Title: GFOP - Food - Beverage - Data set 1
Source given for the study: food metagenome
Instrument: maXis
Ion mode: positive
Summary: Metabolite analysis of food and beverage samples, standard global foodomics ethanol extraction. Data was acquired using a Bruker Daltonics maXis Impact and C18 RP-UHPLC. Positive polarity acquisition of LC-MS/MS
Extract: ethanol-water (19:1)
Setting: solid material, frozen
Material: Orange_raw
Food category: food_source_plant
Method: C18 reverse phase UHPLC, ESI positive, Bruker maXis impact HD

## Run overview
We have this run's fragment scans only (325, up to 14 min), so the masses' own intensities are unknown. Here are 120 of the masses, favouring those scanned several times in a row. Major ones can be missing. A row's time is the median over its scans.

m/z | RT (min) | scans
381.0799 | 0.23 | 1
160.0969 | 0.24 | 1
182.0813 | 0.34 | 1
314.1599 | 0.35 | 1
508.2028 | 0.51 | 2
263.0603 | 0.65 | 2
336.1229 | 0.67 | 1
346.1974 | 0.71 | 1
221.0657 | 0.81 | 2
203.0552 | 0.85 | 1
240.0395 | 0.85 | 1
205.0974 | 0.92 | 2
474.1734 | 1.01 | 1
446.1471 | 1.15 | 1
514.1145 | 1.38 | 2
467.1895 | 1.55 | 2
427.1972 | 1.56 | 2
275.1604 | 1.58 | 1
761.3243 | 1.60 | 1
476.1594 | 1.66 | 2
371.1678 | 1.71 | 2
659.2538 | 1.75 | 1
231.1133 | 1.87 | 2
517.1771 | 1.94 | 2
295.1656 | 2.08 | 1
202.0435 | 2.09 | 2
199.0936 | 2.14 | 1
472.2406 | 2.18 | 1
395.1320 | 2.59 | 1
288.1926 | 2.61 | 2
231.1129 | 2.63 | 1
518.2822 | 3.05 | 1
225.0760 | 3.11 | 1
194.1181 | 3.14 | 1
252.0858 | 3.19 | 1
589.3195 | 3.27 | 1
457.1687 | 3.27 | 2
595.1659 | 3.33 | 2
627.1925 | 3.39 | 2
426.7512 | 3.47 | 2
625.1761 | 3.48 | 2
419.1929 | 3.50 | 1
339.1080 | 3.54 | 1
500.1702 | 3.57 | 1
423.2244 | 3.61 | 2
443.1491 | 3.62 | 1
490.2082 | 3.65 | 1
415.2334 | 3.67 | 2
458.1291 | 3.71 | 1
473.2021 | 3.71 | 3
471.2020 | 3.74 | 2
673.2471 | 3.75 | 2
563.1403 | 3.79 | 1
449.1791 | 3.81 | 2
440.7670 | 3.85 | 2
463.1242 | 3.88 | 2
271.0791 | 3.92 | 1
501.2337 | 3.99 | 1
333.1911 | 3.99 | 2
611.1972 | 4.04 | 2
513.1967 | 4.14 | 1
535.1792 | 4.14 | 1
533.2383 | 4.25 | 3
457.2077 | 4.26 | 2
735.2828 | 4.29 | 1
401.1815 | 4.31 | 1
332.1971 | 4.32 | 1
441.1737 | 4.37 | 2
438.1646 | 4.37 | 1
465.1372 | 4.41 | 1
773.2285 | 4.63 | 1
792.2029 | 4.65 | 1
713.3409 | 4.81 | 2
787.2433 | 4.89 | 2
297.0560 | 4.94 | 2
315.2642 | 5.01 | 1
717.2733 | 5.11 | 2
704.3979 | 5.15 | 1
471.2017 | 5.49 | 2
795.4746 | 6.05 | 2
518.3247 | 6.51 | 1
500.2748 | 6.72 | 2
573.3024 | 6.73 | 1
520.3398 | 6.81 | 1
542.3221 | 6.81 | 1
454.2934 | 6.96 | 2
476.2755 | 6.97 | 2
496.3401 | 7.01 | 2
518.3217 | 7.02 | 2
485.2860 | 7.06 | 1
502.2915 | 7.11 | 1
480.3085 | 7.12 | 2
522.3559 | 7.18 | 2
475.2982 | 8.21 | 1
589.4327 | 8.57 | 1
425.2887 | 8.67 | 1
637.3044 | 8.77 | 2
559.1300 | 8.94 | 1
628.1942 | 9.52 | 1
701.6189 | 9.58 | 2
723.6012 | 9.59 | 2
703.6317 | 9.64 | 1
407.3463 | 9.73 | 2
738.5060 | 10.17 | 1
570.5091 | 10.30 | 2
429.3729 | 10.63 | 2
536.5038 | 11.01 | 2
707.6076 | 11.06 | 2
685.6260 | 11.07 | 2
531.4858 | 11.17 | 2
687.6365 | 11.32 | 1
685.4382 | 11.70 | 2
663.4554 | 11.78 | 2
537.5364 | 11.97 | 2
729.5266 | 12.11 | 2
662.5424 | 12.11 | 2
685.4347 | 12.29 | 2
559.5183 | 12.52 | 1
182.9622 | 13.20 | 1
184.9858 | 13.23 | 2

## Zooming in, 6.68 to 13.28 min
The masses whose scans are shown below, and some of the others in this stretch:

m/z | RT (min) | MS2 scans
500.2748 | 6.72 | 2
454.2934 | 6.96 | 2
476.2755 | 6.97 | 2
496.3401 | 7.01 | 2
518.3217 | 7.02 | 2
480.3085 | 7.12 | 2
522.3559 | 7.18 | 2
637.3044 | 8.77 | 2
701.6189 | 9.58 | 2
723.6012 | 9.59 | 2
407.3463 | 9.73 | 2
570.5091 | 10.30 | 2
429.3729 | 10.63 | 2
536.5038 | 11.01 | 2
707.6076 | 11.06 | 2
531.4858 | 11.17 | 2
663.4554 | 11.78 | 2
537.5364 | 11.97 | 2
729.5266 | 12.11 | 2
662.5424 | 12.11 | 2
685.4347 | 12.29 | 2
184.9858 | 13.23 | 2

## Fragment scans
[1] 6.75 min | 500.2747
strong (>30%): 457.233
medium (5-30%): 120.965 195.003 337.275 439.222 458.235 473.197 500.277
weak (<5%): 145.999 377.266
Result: C23H44NNaO7P+; most likely C23H44NO7P as [M+Na]+. No structure assigned. Class: Glycerophospholipids.
Assigned peaks:
- 195.003: C3H9NaO6P+
- 337.275: C21H37O3+ loss of C2H7NNaO4P
- 439.222: C21H37NaO6P+ loss of C2H7NO
- 457.233: C21H39NaO7P+ loss of C2H5N
- 500.277: precursor

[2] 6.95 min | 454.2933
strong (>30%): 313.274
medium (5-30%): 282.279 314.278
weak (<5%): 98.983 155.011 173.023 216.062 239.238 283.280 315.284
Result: lysophosphatidylethanolamine; LPE 16:0; C21H44NO7P; [M+H]+.
Assigned peaks:
- 155.011: C3H8O5P+
- 282.279: C18H36NO+ loss of C3H9O6P
- 313.274: C19H37O3+ loss of C2H8NO4P

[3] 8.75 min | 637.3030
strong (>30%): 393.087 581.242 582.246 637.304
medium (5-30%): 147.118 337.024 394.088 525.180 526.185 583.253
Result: Best ion formula, uncertain: C33H51O8P2+.
Assigned peaks:
- 147.118: C11H15+
- 337.024: C11H15O8P2+
- 393.087: C15H23O8P2+
- 525.180: C25H35O8P2+ loss of C8H16
- 581.242: C29H43O8P2+ loss of C4H8
- 637.304: precursor
Ranked candidates for C33H50O8P2 [M+H]+:
- 0.47 CC(C)(C)c1ccc(OP2(=O)OCC3(CO2)COP(=O)(Oc2ccc(C(C)(C)C)cc2C(C)(C)C)OC3)c(C(C)(C)C)c1
- 0.53 none of these

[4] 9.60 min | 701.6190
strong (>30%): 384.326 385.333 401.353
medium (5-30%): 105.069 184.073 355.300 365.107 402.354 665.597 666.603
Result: Best ion formula, uncertain: C44H81N2O4+.
Assigned peaks:
- 105.069: C8H9+
- 355.300: C25H39O+
- 384.326: C26H42NO+
- 401.353: C26H45N2O+
- 665.597: C44H77N2O2+ loss of 2 H2O
Ranked candidates for C44H80N2O4 [M+H]+:
- 0.28 CCCCCCC(O)CCCCCCCCCCC(=O)NCc1cccc(CNC(=O)CCCCCCCCCCC(O)CCCCCC)c1
- 0.17 CCCCCCC(O)CCCCCCCCCCC(=O)NCc1ccc(CNC(=O)CCCCCCCCCCC(O)CCCCCC)cc1
- 0.03 CCCCCCCC(O)CCCCCCCCCC(=O)NCc1cccc(CNC(=O)CCCCCCCCCC(O)CCCCCCC)c1
- 0.52 none of these

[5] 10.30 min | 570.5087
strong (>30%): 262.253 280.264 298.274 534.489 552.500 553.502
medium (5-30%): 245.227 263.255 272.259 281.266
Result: C34H68NO5+; most likely C34H67NO5 as [M+H]+. No structure assigned.
Assigned peaks:
- 245.227: C18H29+
- 262.253: C18H32N+
- 272.259: C16H34NO2+
- 280.264: C18H34NO+
- 298.274: C18H36NO2+
- 534.489: C34H64NO3+ loss of 2 H2O
- 552.500: C34H66NO4+ loss of H2O

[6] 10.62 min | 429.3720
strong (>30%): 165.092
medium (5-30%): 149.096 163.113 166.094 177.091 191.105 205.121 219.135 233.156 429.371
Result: Ion formula C29H49O2+; adduct and structure open. A better scan would help confirm this.

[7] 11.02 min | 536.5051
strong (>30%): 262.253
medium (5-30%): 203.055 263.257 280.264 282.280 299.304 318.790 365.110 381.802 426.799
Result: Tentatively the lipid Cer 34:2;O2 (C34H65NO3, [M+H]+). Another ion of the same compound would help confirm this.
Assigned peaks:
- 262.253: C18H32N+
- 280.264: C18H34NO+
- 282.280: C18H36NO+

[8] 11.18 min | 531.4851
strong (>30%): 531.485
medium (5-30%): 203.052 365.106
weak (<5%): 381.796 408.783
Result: Best ion formula, uncertain: C32H64N2NaO2+. Another ion of the same compound would help confirm this.

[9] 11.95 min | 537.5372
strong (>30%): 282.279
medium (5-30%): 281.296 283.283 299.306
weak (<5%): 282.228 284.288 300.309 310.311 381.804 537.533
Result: [M+H]+ of C34H68N2O2; a weak lead is N-[2-(hexadecanoylamino)ethyl]hexadecanamide, CCCCCCCCCCCCCCCC(=O)NCCNC(=O)CCCCCCCCCCCCCCC or something close to it. Class: Fatty Acyls.
Assigned peaks:
- 281.296: C18H37N2+
- 282.279: C18H36NO+
- 299.306: C18H39N2O+
- 537.533: precursor

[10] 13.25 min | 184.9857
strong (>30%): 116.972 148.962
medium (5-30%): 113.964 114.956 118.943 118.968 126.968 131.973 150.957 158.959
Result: Likely inorganic or metal-containing ion.

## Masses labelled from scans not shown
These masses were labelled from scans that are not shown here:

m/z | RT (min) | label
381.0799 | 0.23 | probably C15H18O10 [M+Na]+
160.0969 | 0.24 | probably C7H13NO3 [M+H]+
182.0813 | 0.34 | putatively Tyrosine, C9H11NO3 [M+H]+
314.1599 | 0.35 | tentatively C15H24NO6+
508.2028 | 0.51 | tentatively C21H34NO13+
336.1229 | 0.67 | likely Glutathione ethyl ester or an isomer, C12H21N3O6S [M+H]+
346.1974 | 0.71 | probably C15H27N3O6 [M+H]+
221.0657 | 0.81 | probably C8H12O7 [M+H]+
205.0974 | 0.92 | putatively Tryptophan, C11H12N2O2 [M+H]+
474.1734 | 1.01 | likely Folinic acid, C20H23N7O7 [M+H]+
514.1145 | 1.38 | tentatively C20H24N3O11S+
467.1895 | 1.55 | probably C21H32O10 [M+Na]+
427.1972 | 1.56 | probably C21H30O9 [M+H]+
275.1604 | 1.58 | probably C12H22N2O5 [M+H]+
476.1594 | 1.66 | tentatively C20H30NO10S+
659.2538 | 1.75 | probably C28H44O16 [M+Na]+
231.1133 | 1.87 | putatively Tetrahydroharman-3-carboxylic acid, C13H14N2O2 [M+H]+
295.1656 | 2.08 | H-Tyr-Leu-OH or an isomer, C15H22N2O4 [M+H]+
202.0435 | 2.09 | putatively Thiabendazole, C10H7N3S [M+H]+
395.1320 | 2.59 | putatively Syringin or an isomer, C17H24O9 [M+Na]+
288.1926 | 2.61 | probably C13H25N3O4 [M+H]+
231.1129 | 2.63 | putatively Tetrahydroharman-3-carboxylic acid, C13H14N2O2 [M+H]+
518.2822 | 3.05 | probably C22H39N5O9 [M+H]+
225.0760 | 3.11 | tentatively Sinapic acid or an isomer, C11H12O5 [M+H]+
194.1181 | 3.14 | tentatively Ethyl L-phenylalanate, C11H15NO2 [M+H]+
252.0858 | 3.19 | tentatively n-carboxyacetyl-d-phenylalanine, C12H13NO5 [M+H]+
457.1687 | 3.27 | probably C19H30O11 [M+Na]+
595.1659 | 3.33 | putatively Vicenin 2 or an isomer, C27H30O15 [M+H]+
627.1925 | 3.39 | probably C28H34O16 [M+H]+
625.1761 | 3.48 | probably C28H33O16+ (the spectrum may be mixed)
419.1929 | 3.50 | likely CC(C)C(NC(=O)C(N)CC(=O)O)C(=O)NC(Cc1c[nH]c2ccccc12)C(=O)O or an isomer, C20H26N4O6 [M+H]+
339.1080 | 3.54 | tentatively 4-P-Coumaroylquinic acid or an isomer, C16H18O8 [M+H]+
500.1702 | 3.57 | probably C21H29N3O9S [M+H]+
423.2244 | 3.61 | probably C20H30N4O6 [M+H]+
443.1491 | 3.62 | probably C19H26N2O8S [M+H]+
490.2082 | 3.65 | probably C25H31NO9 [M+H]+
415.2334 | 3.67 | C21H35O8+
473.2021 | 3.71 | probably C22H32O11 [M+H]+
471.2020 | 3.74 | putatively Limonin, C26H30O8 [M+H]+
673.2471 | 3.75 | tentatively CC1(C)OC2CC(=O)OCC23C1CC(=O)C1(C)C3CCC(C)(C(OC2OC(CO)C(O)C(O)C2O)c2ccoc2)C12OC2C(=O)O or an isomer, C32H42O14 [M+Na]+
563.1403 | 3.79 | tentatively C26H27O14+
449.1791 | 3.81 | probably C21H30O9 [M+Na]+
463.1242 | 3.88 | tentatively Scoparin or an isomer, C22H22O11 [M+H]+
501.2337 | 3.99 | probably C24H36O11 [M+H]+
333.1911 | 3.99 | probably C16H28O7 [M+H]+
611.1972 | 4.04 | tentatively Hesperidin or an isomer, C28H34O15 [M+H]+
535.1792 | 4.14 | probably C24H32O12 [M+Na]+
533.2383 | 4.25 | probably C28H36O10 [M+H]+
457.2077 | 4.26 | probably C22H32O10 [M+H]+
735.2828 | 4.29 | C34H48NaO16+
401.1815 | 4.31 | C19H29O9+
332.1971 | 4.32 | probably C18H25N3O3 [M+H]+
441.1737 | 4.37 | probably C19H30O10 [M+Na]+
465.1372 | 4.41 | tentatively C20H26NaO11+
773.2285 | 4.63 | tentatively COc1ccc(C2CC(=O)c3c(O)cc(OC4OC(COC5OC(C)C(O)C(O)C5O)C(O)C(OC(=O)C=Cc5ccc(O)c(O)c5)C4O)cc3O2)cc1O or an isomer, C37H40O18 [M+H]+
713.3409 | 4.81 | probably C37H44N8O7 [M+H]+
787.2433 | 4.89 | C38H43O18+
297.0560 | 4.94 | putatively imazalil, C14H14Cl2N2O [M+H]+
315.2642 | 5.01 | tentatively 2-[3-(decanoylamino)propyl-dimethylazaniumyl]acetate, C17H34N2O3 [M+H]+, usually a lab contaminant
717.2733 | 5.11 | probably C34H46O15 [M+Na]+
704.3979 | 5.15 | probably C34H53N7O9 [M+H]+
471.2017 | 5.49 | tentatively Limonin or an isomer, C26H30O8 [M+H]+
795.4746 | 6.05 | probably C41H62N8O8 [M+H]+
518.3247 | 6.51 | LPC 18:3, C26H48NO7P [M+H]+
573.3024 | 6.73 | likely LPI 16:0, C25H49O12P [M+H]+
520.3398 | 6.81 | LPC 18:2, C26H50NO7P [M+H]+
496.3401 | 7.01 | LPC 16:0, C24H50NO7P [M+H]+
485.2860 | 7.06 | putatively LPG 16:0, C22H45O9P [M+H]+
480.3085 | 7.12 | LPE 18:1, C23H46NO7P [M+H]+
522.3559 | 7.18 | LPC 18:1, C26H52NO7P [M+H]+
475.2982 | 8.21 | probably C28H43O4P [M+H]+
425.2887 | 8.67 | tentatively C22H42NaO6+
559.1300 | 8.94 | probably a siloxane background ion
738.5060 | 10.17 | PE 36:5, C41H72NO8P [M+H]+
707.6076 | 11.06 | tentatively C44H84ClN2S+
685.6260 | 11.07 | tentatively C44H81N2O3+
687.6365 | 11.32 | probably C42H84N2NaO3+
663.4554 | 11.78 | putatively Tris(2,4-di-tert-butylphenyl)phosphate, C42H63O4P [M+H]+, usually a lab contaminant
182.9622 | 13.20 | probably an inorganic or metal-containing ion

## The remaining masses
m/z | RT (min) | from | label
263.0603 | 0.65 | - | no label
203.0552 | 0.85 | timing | probably [M+H-H2O]+ of the molecule that gives 221.0657 (C8H12O7)
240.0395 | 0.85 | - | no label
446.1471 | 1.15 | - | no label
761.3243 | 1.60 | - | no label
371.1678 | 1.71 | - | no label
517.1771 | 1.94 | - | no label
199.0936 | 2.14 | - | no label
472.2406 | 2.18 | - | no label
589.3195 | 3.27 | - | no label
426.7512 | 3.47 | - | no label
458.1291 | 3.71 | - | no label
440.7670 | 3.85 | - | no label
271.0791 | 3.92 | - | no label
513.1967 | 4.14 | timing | probably [M+H]+ of the molecule that gives 535.1792 (C24H32O12)
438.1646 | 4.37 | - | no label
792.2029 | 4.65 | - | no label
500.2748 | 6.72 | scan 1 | probably C23H44NO7P [M+Na]+
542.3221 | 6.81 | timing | probably [M+Na]+ of the molecule that gives 520.3398 (LPC 18:2)
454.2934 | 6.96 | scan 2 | LPE 16:0, C21H44NO7P [M+H]+
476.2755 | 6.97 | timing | probably [M+Na]+ of the molecule that gives 454.2934 (LPE 16:0)
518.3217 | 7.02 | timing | probably [M+Na]+ of the molecule that gives 496.3401 (LPC 16:0)
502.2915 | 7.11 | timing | probably [M+Na]+ of the molecule that gives 480.3085 (LPE 18:1)
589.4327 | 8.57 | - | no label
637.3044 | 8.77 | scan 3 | tentatively C33H51O8P2+
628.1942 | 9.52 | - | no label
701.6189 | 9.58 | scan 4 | tentatively C44H81N2O4+
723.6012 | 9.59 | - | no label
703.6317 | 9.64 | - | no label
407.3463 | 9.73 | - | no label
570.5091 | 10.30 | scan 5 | probably C34H67NO5 [M+H]+
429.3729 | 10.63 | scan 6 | probably C29H49O2+
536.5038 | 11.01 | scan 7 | tentatively Cer 34:2;O2, C34H65NO3 [M+H]+
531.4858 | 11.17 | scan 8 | tentatively C32H64N2NaO2+
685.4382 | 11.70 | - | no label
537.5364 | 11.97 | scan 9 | tentatively N-[2-(hexadecanoylamino)ethyl]hexadecanamide or an isomer, C34H68N2O2 [M+H]+, usually a lab contaminant
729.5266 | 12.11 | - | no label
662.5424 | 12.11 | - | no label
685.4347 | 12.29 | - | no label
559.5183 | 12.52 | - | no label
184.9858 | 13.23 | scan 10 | probably an inorganic or metal-containing ion

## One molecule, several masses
- At 0.81 min, 2 masses probably come from one molecule, C8H12O7: 221.0657 [M+H]+ and 203.0552 [M+H-H2O]+.
- At 4.14 min, 2 masses probably come from one molecule, C24H32O12: 535.1792 [M+Na]+ and 513.1967 [M+H]+.
- At 6.81 min, 2 masses probably come from one molecule, LPC 18:2 (C26H50NO7P): 520.3398 [M+H]+ and 542.3221 [M+Na]+.
- At 6.96 min, 2 masses probably come from one molecule, LPE 16:0 (C21H44NO7P): 454.2934 [M+H]+ and 476.2755 [M+Na]+.
- At 7.01 min, 2 masses probably come from one molecule, LPC 16:0 (C24H50NO7P): 496.3401 [M+H]+ and 518.3217 [M+Na]+.
- At 7.12 min, 2 masses probably come from one molecule, LPE 18:1 (C23H46NO7P): 480.3085 [M+H]+ and 502.2915 [M+Na]+.